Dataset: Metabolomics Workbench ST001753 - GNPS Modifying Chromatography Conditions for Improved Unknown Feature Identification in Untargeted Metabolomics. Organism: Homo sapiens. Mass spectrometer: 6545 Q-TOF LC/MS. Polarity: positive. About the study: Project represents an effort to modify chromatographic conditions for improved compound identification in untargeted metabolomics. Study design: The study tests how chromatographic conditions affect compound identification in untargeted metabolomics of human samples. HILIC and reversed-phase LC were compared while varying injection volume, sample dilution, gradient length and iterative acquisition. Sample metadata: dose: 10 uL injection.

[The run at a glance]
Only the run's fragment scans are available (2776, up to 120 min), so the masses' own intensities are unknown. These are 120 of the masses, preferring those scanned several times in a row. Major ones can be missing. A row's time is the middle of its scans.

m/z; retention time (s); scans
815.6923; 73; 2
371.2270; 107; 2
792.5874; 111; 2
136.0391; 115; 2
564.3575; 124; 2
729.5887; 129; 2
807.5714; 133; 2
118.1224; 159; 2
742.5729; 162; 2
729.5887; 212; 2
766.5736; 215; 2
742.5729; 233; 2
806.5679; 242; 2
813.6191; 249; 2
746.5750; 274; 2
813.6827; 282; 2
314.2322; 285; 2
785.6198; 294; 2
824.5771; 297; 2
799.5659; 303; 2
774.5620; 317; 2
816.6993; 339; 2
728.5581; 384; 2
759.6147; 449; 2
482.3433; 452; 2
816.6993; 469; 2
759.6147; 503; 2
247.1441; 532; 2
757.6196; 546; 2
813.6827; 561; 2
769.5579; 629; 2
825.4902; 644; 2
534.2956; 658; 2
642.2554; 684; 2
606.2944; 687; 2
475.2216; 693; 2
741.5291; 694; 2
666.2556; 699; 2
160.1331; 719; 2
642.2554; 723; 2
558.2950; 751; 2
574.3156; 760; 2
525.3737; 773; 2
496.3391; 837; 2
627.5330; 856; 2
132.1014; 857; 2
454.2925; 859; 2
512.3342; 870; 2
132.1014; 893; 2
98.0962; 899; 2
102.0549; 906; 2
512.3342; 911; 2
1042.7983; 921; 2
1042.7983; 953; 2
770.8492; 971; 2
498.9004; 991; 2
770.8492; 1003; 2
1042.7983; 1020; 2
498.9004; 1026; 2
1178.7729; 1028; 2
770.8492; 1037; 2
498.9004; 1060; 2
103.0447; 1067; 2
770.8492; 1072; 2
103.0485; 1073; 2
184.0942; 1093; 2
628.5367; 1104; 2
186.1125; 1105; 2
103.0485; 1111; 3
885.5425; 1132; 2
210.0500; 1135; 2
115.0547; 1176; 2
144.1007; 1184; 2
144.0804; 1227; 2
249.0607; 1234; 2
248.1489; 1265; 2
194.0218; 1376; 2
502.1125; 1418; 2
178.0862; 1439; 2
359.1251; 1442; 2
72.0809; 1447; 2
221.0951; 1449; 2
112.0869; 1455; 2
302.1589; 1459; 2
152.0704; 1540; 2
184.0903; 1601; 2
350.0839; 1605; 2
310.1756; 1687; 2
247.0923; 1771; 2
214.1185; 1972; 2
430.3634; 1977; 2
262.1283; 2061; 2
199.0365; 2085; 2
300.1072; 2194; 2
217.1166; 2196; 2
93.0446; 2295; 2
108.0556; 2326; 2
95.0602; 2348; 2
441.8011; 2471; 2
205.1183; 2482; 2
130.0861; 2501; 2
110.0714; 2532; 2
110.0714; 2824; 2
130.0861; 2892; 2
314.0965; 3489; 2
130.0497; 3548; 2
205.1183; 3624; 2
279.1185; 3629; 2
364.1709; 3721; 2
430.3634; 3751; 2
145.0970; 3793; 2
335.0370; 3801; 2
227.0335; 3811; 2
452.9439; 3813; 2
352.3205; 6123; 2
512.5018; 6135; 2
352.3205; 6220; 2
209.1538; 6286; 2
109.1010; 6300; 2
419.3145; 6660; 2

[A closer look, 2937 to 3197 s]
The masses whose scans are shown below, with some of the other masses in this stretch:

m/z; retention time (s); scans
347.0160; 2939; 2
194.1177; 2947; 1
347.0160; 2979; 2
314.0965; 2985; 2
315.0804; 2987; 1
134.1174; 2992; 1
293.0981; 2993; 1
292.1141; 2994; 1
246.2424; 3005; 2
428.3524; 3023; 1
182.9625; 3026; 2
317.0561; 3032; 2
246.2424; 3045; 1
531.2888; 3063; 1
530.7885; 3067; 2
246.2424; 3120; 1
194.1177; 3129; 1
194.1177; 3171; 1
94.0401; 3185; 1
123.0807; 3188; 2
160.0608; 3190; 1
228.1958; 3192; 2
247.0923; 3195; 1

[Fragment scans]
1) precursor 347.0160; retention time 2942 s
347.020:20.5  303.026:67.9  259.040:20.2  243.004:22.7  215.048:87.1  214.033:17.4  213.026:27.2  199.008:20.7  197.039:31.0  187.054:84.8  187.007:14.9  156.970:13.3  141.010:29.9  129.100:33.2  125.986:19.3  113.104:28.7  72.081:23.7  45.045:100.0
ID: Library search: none. No formula scored well. Mass differences fit CO2 to 303.026.

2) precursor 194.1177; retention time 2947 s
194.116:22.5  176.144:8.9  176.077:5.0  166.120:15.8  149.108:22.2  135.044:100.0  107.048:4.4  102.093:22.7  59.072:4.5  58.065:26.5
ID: Ion formula probably C11H16NO2+. The call may need more than this one scan. Estimated probability 0.65.
Assigned peaks:
- 58.065: C3H8N+
- 107.048: C7H7O+ loss of C4H9NO
- 135.044: C8H7O2+ loss of C3H9N
- 194.116: precursor

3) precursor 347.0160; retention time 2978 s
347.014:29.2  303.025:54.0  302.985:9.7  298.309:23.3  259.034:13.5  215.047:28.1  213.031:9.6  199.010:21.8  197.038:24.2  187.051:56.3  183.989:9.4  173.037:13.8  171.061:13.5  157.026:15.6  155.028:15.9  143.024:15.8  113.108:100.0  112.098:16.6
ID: Ion formula probably C12H7ClF3N4O3+. This scan alone may not settle the call.

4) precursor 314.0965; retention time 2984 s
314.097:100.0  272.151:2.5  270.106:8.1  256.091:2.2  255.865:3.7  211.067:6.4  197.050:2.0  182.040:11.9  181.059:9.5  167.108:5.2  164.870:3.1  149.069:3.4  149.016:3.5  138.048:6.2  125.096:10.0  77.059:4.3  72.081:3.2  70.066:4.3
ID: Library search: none. No formula scored well. Mass differences fit CO2 to 270.106. Small ions: 77.059 C3H9O2+.

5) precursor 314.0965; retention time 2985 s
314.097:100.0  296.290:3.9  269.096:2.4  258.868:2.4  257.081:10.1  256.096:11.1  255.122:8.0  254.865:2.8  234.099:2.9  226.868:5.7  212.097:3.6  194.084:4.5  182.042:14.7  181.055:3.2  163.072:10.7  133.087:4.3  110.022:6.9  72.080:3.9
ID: Ion formula probably C10H17N3NaO7+. This scan alone may not settle the call.

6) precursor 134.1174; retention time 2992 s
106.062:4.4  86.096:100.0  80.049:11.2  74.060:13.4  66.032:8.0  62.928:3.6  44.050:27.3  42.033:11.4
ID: Likely formula C6H15NO2 ([M+H]+, ion C6H16NO2+). Estimated probability 0.92.
Assigned peaks:
- 42.033: C2H4N+
- 44.050: C2H6N+ loss of C4H10O2
- 74.060: C3H8NO+ loss of C3H8O
- 86.096: C5H12N+ loss of CH4O2

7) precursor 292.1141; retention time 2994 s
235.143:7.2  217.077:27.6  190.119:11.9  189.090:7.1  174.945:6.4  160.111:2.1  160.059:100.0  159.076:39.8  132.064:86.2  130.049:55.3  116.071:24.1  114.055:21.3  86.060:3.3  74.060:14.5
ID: [M+H]+ of C10H17N3O7; best candidate, uncertain: NC(=O)CN(CCN(CC(=O)O)CC(=O)O)CC(=O)O. Estimated probability 0.64. Likely class: Carboxylic acids and derivatives.
Assigned peaks:
- 74.060: C3H8NO+
- 114.055: C5H8NO2+
- 116.071: C5H10NO2+
- 130.049: C5H8NO3+
- 159.076: C6H11N2O3+
- 160.059: C6H10NO4+
- 190.119: C7H16N3O3+
Ranked candidates for C10H17N3O7 [M+H]+:
- NC(=O)CN(CCN(CC(=O)O)CC(=O)O)CC(=O)O 0.64
- not listed 0.36

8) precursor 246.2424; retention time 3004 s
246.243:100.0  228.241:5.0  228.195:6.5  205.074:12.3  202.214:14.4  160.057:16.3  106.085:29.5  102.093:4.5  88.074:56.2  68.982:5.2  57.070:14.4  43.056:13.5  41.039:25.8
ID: Ion formula C14H32NO2+; adduct and structure open.

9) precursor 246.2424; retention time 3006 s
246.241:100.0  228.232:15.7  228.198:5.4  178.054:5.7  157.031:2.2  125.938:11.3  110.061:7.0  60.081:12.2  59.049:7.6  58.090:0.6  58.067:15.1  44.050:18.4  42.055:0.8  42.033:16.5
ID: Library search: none. No formula scored well. Mass differences fit H2O to 228.232. Small ions: 60.081 C3H10N+, 59.049 C3H7O+, 44.050 C2H6N+.

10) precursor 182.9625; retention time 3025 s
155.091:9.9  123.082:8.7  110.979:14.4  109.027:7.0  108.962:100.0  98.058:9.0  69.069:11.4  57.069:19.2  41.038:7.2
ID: Reads as inorganic or metal-containing ion. This scan alone may not settle the call. Estimated probability 0.78.

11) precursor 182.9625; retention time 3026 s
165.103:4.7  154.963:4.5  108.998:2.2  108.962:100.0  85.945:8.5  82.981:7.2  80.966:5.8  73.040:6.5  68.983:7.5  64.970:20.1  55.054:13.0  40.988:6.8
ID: Reads as inorganic or metal-containing ion. Estimated probability 0.80.

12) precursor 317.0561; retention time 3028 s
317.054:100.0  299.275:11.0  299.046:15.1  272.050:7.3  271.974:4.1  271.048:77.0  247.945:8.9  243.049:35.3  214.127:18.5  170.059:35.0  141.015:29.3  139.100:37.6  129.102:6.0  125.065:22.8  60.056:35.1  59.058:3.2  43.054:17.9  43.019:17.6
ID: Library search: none. No formula scored well. Mass differences fit H2O to 299.046. Small ions: 43.054 C3H7+.

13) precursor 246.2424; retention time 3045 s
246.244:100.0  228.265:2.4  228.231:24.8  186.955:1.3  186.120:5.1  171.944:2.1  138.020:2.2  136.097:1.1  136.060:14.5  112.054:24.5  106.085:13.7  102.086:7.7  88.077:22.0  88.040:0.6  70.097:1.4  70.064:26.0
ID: Ion formula probably C14H32NO2+. The call may need more than this one scan.

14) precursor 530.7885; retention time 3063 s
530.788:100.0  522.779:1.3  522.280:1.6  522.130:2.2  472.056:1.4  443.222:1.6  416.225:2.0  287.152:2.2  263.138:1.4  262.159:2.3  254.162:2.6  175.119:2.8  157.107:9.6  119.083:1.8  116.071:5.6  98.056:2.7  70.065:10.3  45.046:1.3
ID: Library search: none. No formula scored well. Small ions: 116.071 C5H10NO2+, 70.065 C4H8N+. Often a marker: 70.065 (proline immonium); isomers are possible.

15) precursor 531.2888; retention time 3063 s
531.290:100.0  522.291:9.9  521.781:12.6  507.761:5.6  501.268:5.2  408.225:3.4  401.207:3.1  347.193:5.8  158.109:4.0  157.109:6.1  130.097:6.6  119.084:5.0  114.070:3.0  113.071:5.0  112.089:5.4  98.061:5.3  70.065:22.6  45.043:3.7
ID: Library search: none. No formula scored well. Small ions: 130.097 C5H12N3O+, 113.071 C5H9N2O+, 70.065 C4H8N+. Often a marker: 70.065 (proline immonium); isomers are possible.

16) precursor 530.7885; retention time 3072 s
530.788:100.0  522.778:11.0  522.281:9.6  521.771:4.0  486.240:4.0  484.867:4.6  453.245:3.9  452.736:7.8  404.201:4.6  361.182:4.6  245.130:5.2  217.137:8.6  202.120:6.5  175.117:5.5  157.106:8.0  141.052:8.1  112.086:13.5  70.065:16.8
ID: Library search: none. No formula scored well. Small ions: 112.086 C5H10N3+, 70.065 C4H8N+. Often a marker: 70.065 (proline immonium); isomers are possible.

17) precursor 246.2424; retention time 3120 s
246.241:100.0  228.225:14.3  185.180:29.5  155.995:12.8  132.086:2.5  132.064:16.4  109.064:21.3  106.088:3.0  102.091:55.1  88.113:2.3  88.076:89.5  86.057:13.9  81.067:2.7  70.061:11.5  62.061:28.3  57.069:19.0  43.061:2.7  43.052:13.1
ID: Ion formula C14H32NO2+; adduct and structure open.

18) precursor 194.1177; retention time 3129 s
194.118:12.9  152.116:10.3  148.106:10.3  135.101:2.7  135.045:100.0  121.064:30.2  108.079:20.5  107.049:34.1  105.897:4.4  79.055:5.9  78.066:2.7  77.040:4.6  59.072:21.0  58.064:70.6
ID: Ion formula probably C11H16NO2+. The call may need more than this one scan. Estimated probability 0.66.
Assigned peaks:
- 58.064: C3H8N+
- 107.049: C7H7O+ loss of C4H9NO
- 121.064: C8H9O+ loss of C3H7NO
- 135.045: C8H7O2+ loss of C3H9N
- 194.118: precursor

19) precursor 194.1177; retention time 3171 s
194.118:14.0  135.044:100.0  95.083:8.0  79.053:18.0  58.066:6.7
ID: Ion formula C11H16NO2+; adduct and structure open. Estimated probability 0.99.
Assigned peaks:
- 58.066: C3H8N+
- 79.053: C6H7+
- 135.044: C8H7O2+ loss of C3H9N
- 194.118: precursor

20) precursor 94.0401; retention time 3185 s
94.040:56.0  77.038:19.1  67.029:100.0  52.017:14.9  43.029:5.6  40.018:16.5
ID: Likely formula C4H3N3 ([M+H]+, ion C4H4N3+). Estimated probability 0.98.
Assigned peaks:
- 40.018: C2H2N+ loss of C2H2N2
- 67.029: C3H3N2+ loss of HCN
- 94.040: precursor
Ranked candidates for C4H3N3 [M+H]+:
- 1H-imidazole-5-carbonitrile, N#Cc1cnc[nH]1 0.08
- 2-(aminomethylidene)propanedinitrile, N#CC(C#N)=CN 0.07
- not listed 0.85

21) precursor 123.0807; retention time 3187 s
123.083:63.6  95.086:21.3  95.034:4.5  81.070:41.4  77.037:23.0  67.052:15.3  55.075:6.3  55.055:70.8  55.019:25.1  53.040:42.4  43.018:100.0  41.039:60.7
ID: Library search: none. No formula scored well. Mass differences fit CO to 95.086, C2H2O to 81.070, C5H8 to 55.019. Small ions: 95.086 C7H11+, 81.070 C6H9+, 55.055 C4H7+, 43.018 C2H3O+.

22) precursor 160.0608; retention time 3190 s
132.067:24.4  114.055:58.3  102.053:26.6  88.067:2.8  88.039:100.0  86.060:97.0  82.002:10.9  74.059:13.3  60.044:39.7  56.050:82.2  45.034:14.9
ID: Likely formula C6H9NO4 ([M+H]+, ion C6H10NO4+). Estimated probability 0.93. Likely class: Carboxylic acids and derivatives.
Assigned peaks:
- 45.034: C2H5O+
- 56.050: C3H6N+
- 60.044: C2H6NO+
- 86.060: C4H8NO+ loss of C2H2O3
- 88.039: C3H6NO2+ loss of C3H4O2
- 114.055: C5H8NO2+ loss of CH2O2
Ranked candidates:
- 2-(2-oxomorpholin-4-yl)acetic acid, O=C(O)CN1CCOC(=O)C1 as [M+H]+ 0.16
- N-(2-hydroxyethyl)iminodiacetic acid, O=C(O)CN(CCO)CC(=O)O as [M+H-H2O]+ 0.16
- 4-(2-hydroxyethyl)morpholine-2,5-dione, O=C1CN(CCO)C(=O)CO1 as [M+H]+ 0.07
- not listed 0.61

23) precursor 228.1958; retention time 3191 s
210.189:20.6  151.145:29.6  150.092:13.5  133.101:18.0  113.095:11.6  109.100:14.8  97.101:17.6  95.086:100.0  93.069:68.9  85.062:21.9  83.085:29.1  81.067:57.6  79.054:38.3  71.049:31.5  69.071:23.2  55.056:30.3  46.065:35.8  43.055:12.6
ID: Likely formula C13H25NO2 ([M+H]+, ion C13H26NO2+). Estimated probability 0.82.
Assigned peaks:
- 43.055: C3H7+
- 46.065: C2H8N+
- 71.049: C4H7O+
- 79.054: C6H7+
- 83.085: C6H11+
- 93.069: C7H9+
- 95.086: C7H11+
- 97.101: C7H13+
- 109.100: C8H13+
- 113.095: C7H13O+
- 133.101: C10H13+

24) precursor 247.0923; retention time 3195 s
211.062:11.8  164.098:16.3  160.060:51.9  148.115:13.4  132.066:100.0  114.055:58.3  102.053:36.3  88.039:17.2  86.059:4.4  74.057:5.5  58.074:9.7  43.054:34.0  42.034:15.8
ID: Likely formula C9H14N2O6 ([M+H]+, ion C9H15N2O6+). Estimated probability 0.71. Likely class: Carboxylic acids and derivatives.
Assigned peaks:
- 42.034: C2H4N+
- 43.054: C3H7+
- 86.059: C4H8NO+
- 88.039: C3H6NO2+
- 114.055: C5H8NO2+
- 132.066: C5H10NO3+
- 160.060: C6H10NO4+ loss of C3H5NO2
Ranked candidates:
- O=C(O)CN(CO)CCN(CC(=O)O)CC(=O)O as [M+H-H2O]+ 0.17
- O=C(O)CN(CCN1COC(=O)C1)CC(=O)O as [M+H]+ (in silico) 0.11
- C=[N+](CCN(CC(=O)O)CC(=O)O)CC(=O)O as [M]+ 0.04
- not listed 0.68

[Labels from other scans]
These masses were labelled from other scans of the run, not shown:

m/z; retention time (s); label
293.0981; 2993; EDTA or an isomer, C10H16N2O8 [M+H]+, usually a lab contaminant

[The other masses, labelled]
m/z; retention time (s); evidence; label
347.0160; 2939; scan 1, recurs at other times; unassigned (perhaps background, or a peak's tail)
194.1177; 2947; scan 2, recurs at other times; tentatively C11H16NO2+ (perhaps background, or a peak's tail)
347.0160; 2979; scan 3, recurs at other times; tentatively C12H7ClF3N4O3+ (perhaps background, or a peak's tail)
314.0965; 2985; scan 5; tentatively C10H17N3NaO7+
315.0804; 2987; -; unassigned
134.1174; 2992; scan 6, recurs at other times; probably C6H15NO2 [M+H]+ (perhaps background, or a peak's tail)
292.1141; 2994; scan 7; tentatively NC(=O)CN(CCN(CC(=O)O)CC(=O)O)CC(=O)O, C10H17N3O7 [M+H]+, usually a lab contaminant
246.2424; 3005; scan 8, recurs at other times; probably C14H32NO2+ (perhaps background, or a peak's tail)
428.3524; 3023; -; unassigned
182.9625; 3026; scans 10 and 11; probably an inorganic or metal-containing ion
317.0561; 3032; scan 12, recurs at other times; unassigned (perhaps background, or a peak's tail)
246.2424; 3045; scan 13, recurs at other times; tentatively C14H32NO2+ (perhaps background, or a peak's tail)
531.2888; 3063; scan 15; unassigned
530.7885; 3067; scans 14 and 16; unassigned
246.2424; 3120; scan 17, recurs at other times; probably C14H32NO2+ (perhaps background, or a peak's tail)
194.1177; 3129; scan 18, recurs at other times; tentatively C11H16NO2+ (perhaps background, or a peak's tail)
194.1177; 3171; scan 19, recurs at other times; C11H16NO2+ (perhaps background, or a peak's tail)
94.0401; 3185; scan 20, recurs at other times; probably C4H3N3 [M+H]+ (perhaps background, or a peak's tail)
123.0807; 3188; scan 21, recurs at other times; unassigned (perhaps background, or a peak's tail)
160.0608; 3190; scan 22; probably C6H9NO4 [M+H]+
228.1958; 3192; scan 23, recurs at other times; probably C13H25NO2 [M+H]+ (perhaps background, or a peak's tail)
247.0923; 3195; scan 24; probably C9H14N2O6 [M+H]+